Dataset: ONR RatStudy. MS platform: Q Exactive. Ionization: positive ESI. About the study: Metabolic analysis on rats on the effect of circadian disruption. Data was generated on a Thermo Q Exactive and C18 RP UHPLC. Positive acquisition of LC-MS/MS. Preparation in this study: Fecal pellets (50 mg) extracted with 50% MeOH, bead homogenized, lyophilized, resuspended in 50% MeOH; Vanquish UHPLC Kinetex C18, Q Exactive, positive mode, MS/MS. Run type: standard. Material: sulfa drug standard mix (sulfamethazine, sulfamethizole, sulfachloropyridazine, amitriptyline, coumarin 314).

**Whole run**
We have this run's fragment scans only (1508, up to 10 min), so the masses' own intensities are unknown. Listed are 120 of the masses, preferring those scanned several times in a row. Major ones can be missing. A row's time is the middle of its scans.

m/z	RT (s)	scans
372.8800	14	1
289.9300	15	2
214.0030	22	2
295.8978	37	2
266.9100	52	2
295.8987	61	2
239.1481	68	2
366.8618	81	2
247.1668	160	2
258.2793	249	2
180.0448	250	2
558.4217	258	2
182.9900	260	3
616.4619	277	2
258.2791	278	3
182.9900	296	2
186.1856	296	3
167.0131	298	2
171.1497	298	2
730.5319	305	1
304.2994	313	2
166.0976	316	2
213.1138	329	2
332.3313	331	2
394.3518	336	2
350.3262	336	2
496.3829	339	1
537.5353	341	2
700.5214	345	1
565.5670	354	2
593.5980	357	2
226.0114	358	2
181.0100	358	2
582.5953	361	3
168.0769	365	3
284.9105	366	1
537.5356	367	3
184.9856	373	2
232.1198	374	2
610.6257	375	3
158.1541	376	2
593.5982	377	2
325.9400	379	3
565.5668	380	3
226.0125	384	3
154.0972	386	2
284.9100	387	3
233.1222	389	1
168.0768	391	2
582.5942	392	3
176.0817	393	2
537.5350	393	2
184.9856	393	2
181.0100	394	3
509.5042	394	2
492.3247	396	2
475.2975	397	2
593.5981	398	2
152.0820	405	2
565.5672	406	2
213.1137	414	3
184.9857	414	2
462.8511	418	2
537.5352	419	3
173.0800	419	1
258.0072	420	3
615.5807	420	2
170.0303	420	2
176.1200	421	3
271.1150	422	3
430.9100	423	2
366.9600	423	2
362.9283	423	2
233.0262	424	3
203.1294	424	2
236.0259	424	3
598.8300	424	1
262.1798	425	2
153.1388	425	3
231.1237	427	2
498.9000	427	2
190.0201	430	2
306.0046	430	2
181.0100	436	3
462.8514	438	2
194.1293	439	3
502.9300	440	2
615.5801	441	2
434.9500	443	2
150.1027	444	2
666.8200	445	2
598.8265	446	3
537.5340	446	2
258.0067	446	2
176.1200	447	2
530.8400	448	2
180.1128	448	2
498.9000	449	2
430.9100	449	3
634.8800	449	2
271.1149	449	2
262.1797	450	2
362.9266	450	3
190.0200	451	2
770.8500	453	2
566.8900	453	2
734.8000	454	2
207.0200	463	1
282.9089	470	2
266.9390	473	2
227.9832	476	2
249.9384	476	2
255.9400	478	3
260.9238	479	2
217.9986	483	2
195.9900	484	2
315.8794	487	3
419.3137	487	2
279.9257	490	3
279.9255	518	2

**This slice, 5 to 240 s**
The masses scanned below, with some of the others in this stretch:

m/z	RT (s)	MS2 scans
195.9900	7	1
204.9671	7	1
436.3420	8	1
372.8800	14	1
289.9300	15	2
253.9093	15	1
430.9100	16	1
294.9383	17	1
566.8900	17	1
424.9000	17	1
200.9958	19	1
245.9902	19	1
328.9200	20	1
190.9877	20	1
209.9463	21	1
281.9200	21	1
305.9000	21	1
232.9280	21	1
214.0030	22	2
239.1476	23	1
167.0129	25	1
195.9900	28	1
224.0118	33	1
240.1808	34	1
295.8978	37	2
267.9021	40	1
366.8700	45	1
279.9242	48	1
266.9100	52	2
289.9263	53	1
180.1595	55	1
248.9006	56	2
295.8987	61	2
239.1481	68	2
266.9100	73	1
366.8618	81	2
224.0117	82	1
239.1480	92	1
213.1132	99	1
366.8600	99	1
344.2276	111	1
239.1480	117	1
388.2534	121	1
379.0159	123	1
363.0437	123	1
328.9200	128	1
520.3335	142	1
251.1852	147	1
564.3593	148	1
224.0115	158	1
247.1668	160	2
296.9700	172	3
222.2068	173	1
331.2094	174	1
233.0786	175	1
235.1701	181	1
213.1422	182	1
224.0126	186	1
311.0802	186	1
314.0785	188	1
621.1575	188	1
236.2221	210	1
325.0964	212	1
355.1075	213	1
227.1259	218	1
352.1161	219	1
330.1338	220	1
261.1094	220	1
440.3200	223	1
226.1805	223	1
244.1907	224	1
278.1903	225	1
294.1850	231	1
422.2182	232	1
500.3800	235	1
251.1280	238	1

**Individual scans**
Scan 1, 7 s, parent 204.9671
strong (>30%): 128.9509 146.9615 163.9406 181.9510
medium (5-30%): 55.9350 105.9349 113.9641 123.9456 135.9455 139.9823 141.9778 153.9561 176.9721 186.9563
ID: Likely inorganic or metal-containing ion.

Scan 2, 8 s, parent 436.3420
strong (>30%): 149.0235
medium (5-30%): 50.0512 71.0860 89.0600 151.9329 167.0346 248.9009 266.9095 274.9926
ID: C26H46NO4+; most likely C26H42O4 as [M+NH4]+. No structure assigned. Likely class: Benzene and substituted derivatives.
Candidates for C26H42O4 [M+NH4]+, with the chance of each:
- Dinonyl phthalate, CCCCCCCCCOC(=O)c1ccccc1C(=O)OCCCCCCCCC, p=0.11
- Octyl decyl phthalate, CCCCCCCCCCOC(=O)c1ccccc1C(=O)OCCCCCCCC, p=0.05
- 1-O-heptyl 2-O-undecyl benzene-1,2-dicarboxylate, CCCCCCCCCCCOC(=O)c1ccccc1C(=O)OCCCCCCC, p=0.04
- bis(2-ethylheptyl) benzene-1,2-dicarboxylate, CCCCCC(CC)COC(=O)c1ccccc1C(=O)OCC(CC)CCCCC, p=0.03
- something else, p=0.77
Fragment ions:
- 71.0860 = C5H11+
- 149.0235 = C8H5O3+
- 167.0346 = C8H7O4+

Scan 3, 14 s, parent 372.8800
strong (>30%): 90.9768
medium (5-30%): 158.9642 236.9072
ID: Likely inorganic or metal-containing ion.

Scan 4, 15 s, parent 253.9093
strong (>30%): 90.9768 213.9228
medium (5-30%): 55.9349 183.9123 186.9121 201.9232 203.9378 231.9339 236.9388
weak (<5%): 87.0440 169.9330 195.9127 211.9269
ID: Likely inorganic or metal-containing ion.

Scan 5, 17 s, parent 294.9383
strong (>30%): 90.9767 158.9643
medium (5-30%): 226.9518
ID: Likely salt cluster ion.

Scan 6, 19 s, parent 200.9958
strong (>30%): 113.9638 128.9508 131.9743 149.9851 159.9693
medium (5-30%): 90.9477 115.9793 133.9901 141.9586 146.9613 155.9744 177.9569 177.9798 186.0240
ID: Likely inorganic or metal-containing ion.

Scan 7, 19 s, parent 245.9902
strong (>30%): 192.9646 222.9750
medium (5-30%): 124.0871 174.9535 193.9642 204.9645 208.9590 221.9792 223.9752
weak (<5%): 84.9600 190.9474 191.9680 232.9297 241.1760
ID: Likely inorganic or metal-containing ion.

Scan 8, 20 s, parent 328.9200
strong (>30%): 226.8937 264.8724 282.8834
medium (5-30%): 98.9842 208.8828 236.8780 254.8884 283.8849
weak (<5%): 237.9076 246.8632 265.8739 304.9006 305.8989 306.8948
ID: Likely inorganic or metal-containing ion.

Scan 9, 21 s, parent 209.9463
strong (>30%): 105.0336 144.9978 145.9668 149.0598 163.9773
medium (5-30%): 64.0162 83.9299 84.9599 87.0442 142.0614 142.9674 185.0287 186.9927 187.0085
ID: No annotation.

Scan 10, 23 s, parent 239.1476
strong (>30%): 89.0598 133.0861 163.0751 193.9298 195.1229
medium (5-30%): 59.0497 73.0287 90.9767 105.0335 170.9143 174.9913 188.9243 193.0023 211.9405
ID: [M+H]+ of C10H22O6, probably pentaethylene glycol, OCCOCCOCCOCCOCCO. A better scan would help confirm this.
Candidates for C10H22O6 [M+H]+, with the chance of each:
- pentaethylene glycol, OCCOCCOCCOCCOCCO, p=0.72
- something else, p=0.28
Fragment ions:
- 59.0497 = C3H7O+
- 73.0287 = C3H5O2+
- 89.0598 = C4H9O2+ from *CCOCCO
- 105.0335 = C7H5O+
- 133.0861 = C6H13O3+ from *CCOCCOCCO
- 195.1229 = C8H19O5+

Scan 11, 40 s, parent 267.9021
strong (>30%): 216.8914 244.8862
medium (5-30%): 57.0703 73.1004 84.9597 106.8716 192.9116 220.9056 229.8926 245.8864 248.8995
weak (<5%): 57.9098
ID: Likely inorganic or metal-containing ion.

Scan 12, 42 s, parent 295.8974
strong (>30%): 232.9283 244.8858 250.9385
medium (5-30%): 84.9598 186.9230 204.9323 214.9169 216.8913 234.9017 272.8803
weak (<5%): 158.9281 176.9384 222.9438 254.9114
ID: Likely inorganic or metal-containing ion.

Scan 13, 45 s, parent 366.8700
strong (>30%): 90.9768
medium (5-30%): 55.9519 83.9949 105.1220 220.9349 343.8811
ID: Ion formula probably C11H5BrNaO4S2+. Some main peaks are unassigned, so the spectrum may be mixed.

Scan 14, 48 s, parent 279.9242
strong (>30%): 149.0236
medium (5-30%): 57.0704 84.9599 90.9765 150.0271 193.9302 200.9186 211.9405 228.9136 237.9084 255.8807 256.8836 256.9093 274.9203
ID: Likely inorganic or metal-containing ion.

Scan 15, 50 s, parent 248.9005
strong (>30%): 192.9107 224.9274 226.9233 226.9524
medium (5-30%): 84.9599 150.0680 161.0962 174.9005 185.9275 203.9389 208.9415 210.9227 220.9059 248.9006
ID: Likely inorganic or metal-containing ion.

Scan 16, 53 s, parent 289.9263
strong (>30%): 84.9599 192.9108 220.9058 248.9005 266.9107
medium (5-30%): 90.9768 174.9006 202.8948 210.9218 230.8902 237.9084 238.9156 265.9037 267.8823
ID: Likely inorganic or metal-containing ion.

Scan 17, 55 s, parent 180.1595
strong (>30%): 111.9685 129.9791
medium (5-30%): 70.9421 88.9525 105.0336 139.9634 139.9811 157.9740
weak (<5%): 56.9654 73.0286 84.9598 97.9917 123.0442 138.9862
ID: Likely inorganic or metal-containing ion.

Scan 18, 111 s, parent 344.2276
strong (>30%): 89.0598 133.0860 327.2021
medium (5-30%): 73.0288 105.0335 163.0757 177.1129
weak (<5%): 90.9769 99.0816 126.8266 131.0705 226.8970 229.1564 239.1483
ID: heptaethylene glycol, OCCOCCOCCOCCOCCOCCOCCO or a close isomer (C14H30O8, [M+NH4]+). Likely class: Organooxygen compounds.
Candidates for C14H30O8 [M+NH4]+, with the chance of each:
- heptaethylene glycol, OCCOCCOCCOCCOCCOCCOCCO, p=0.43
- something else, p=0.57
Fragment ions:
- 73.0288 = C3H5O2+
- 89.0598 = C4H9O2+
- 105.0335 = C7H5O+
- 133.0860 = C6H13O3+
- 163.0757 = C10H11O2+
- 177.1129 = C8H17O4+
- 239.1483 = C10H23O6+
- 327.2021 = C14H31O8+

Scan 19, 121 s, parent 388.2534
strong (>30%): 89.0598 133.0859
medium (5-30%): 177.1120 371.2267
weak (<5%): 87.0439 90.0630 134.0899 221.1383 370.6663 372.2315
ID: [M+NH4]+ of C16H34O9: Octaethylene glycol, OCCOCCOCCOCCOCCOCCOCCOCCO. Likely class: Organooxygen compounds.
Candidates for C16H34O9 [M+NH4]+, with the chance of each:
- Octaethylene glycol, OCCOCCOCCOCCOCCOCCOCCOCCO, p=0.90
- something else, p=0.10
Fragment ions:
- 89.0598 = C4H9O2+ from *CCOCCO
- 133.0859 = C6H13O3+ from *CCOCCOCCO
- 177.1120 = C8H17O4+ from *CCOCCOCCOCCO
- 371.2267 = C16H35O9+

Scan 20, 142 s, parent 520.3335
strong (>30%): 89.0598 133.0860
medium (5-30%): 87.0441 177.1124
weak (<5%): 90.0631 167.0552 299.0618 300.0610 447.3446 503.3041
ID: Putatively undecaethylene glycol (C22H46O12, [M+NH4]+): OCCOCCOCCOCCOCCOCCOCCOCCOCCOCCOCCO. Class: Organic oxygen compounds > Organooxygen compounds.
Fragment ions:
- 87.0441 = C4H7O2+
- 89.0598 = C4H9O2+ from *CCOCCO
- 133.0860 = C6H13O3+ from *CCOCCOCCO
- 177.1124 = C8H17O4+ from *CCOCCOCCOCCO
- 503.3041 = C22H47O12+

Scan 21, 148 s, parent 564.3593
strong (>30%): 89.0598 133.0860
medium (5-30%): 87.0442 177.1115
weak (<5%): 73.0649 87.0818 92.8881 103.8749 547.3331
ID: Formula C24H50O13, ion [M+NH4]+. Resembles dodecaethylene glycol (OCCOCCOCCOCCOCCOCCOCCOCCOCCOCCOCCOCCO) but not peak for peak; possibly an isomer. Compound class: Organooxygen compounds.
Fragment ions:
- 73.0649 = C4H9O+
- 87.0442 = C4H7O2+
- 89.0598 = C4H9O2+
- 133.0860 = C6H13O3+
- 177.1115 = C8H17O4+
- 547.3331 = C24H51O13+

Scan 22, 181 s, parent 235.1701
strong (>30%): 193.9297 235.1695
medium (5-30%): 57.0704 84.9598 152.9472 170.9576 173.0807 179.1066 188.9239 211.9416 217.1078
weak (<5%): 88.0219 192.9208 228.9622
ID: The ion is C15H23O2+. A better scan would help confirm this.

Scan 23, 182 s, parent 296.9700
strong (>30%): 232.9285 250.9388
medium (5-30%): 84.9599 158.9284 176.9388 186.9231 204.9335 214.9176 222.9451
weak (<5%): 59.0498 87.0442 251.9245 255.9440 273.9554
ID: Likely inorganic or metal-containing ion.

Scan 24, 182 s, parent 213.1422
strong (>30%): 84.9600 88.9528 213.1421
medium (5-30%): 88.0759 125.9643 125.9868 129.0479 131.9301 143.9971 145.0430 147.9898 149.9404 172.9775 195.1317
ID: Neutral losses: H2O to 195.1317.

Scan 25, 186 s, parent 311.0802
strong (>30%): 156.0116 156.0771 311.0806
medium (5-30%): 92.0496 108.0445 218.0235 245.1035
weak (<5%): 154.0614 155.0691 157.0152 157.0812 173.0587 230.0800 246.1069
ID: [M+H]+, C12H14N4O4S, COc1cc(NS(=O)(=O)c2ccc(N)cc2)nc(OC)n1, Sulfadimethoxine [level 2] Could also be Sulfadoxine (COc1ncnc(NS(=O)(=O)c2ccc(N)cc2)c1OC). (Benzenoids / Benzene and substituted derivatives).
Fragment ions:
- 92.0496 = C6H6N+
- 108.0445 = C6H6NO+
- 154.0614 = C6H8N3O2+
- 156.0116 = C6H6NO2S+
- 156.0771 = C6H10N3O2+
- 218.0235 = C6H8N3O4S+
- 245.1035 = C12H13N4O2+
- 311.0806 = precursor

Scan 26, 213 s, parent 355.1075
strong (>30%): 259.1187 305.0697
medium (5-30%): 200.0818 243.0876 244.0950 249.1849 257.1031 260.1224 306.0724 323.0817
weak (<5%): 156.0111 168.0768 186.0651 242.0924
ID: C14H19N4O5S+; most likely C14H18N4O5S as [M+H]+. No structure assigned.
Fragment ions:
- 168.0768 = C7H10N3O2+
- 200.0818 = C11H10N3O+
- 242.0924 = C13H12N3O2+
- 243.0876 = C12H11N4O2+
- 244.0950 = C12H12N4O2+•
- 257.1031 = C13H13N4O2+
- 259.1187 = C13H15N4O2+
- 305.0697 = C13H13N4O3S+
- 323.0817 = C13H15N4O4S+

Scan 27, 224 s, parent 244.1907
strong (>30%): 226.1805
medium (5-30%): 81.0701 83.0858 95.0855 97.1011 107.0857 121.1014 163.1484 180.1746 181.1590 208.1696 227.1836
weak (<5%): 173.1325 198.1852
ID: C13H26NO3+; most likely C13H25NO3 as [M+H]+. No structure assigned. Likely class: Fatty Acyls.
Candidates for C13H25NO3 [M+H]+, with the chance of each:
- 13-amino-13-oxotridecanoic acid, NC(=O)CCCCCCCCCCCC(=O)O (in silico), p=0.21
- something else, p=0.79
Fragment ions:
- 81.0701 = C6H9+
- 83.0858 = C6H11+
- 95.0855 = C7H11+
- 97.1011 = C7H13+
- 107.0857 = C8H11+
- 121.1014 = C9H13+
- 163.1484 = C12H19+
- 180.1746 = C12H22N+
- 181.1590 = C12H21O+
- 198.1852 = C12H24NO+
- 208.1696 = C13H22NO+
- 226.1805 = C13H24NO2+

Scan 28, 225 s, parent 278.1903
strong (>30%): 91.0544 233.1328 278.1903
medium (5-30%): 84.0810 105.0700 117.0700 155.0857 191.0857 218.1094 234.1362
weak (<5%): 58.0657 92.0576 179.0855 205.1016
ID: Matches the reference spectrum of Amitriptyline. Formula C20H23N, ion [M+H]+, structure CN(C)CCC=C1c2ccccc2CCc2ccccc21.
Fragment ions:
- 58.0657 = C3H8N+ dimethyliminium
- 84.0810 = C5H10N+
- 91.0544 = C7H7+ benzyl/tropylium
- 105.0700 = C8H9+
- 117.0700 = C9H9+
- 155.0857 = C12H11+
- 179.0855 = C14H11+
- 191.0857 = C15H11+
- 205.1016 = C16H13+ from *C=C1c2ccccc2CCc2ccccc21
- 218.1094 = C17H14+•
- 233.1328 = C18H17+
- 278.1903 = precursor

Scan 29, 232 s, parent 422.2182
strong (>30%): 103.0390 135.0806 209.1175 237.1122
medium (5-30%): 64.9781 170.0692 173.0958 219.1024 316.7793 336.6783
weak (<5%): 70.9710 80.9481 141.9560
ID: C22H32NO7+; most likely C22H28O7 as [M+NH4]+. No structure assigned. Likely class: Benzene and substituted derivatives.
Candidates for C22H28O7 [M+NH4]+, with the chance of each:
- CC(C)(c1ccc(OCC(O)CO)cc1)c1ccc(OCC(O)COC=O)cc1 (in silico), p=0.19
- CC(C)(c1ccc(OCC(O)CO)cc1)c1ccc(OCC(CO)OC=O)cc1 (in silico), p=0.03
- something else, p=0.78
Fragment ions:
- 103.0390 = C4H7O3+
- 135.0806 = C9H11O+
- 173.0958 = C12H13O+
- 209.1175 = C12H17O3+
- 219.1024 = C13H15O3+
- 237.1122 = C13H17O4+

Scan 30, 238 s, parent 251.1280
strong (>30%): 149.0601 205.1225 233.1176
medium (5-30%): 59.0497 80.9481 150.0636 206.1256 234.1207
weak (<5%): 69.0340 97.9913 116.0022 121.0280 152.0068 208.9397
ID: C14H19O4+; most likely C14H18O4 as [M+H]+. No structure assigned. Likely class: Organooxygen compounds.
Candidates for C14H18O4 [M+H]+, with the chance of each:
- 5-(4-ethoxyphenyl)-3-methyl-5-oxopentanoic acid, CCOc1ccc(C(=O)CC(C)CC(=O)O)cc1, p=0.22
- 6-(4-ethoxyphenyl)-6-oxohexanoic acid, CCOc1ccc(C(=O)CCCCC(=O)O)cc1, p=0.17
- something else, p=0.61
Fragment ions:
- 59.0497 = C3H7O+
- 69.0340 = C4H5O+
- 121.0280 = C7H5O2+
- 149.0601 = C9H9O2+
- 205.1225 = C13H17O2+
- 233.1176 = C14H17O3+

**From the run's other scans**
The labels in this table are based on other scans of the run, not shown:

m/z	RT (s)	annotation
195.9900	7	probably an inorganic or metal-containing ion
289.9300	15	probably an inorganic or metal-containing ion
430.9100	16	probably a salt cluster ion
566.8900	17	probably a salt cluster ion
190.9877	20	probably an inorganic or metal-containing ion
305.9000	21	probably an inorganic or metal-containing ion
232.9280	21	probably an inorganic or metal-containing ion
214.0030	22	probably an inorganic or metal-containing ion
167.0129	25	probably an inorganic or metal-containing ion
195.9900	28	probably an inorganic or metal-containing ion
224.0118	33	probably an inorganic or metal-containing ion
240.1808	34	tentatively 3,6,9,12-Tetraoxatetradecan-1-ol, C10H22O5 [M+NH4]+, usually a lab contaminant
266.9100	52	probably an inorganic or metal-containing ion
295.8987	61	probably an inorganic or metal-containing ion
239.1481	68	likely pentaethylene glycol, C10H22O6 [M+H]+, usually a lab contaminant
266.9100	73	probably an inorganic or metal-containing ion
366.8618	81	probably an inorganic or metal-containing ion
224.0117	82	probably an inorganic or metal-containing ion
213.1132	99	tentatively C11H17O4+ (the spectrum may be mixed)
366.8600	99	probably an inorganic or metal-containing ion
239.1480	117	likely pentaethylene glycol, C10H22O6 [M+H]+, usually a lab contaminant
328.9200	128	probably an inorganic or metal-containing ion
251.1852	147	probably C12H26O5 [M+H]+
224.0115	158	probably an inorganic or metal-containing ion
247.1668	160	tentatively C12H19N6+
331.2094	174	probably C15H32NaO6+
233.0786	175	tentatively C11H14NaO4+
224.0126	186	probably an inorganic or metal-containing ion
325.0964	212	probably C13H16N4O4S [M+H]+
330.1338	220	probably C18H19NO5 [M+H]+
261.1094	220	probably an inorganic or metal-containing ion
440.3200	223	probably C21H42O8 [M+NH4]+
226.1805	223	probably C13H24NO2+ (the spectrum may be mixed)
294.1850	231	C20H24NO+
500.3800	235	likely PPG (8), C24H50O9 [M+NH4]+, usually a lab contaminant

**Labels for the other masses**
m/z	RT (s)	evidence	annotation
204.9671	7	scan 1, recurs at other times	probably an inorganic or metal-containing ion (perhaps background, or a peak's tail)
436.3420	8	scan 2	probably C26H42O4 [M+NH4]+
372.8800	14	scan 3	probably an inorganic or metal-containing ion
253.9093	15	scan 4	probably an inorganic or metal-containing ion
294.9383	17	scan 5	probably a salt cluster ion
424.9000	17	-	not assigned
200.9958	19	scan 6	probably an inorganic or metal-containing ion
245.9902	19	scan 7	probably an inorganic or metal-containing ion
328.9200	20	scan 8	probably an inorganic or metal-containing ion
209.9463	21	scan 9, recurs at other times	not assigned (perhaps background, or a peak's tail)
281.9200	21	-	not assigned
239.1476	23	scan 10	likely pentaethylene glycol, C10H22O6 [M+H]+, usually a lab contaminant
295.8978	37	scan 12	probably an inorganic or metal-containing ion
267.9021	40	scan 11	probably an inorganic or metal-containing ion
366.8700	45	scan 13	tentatively C11H5BrNaO4S2+ (the spectrum may be mixed)
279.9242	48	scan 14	probably an inorganic or metal-containing ion
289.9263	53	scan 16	probably an inorganic or metal-containing ion
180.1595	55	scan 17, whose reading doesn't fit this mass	not assigned
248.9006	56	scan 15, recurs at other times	probably an inorganic or metal-containing ion (perhaps background, or a peak's tail)
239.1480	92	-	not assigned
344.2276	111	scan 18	heptaethylene glycol or an isomer, C14H30O8 [M+NH4]+, usually a lab contaminant
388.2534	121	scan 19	Octaethylene glycol, C16H34O9 [M+NH4]+, usually a lab contaminant
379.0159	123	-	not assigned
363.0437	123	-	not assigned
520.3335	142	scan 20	putatively undecaethylene glycol, C22H46O12 [M+NH4]+, usually a lab contaminant
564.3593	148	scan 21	tentatively dodecaethylene glycol or an isomer, C24H50O13 [M+NH4]+, usually a lab contaminant
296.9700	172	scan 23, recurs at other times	probably an inorganic or metal-containing ion (perhaps background, or a peak's tail)
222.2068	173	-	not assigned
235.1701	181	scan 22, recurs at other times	probably C15H23O2+ (perhaps background, or a peak's tail)
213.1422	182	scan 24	not assigned
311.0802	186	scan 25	putatively Sulfadimethoxine or an isomer, C12H14N4O4S [M+H]+, often an added standard
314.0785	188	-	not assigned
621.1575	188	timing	probably [2M+H]+ of the molecule that gives 311.0802 (putatively Sulfadimethoxine or an isomer), often an added standard
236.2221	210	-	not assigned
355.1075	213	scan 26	probably C14H18N4O5S [M+H]+
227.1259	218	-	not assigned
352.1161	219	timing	probably [M+Na]+ of the molecule that gives 330.1338 (C18H19NO5)
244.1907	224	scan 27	probably C13H25NO3 [M+H]+
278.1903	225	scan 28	putatively Amitriptyline, C20H23N [M+H]+
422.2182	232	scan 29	probably C22H28O7 [M+NH4]+
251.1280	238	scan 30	probably C14H18O4 [M+H]+

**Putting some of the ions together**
- At 186 s, 2 masses probably come from one molecule, putatively Sulfadimethoxine or an isomer (C12H14N4O4S), often an added standard: 311.0802 [M+H]+ and 621.1575 [2M+H]+.
- At 220 s, 2 masses probably come from one molecule, C18H19NO5: 330.1338 [M+H]+ and 352.1161 [M+Na]+.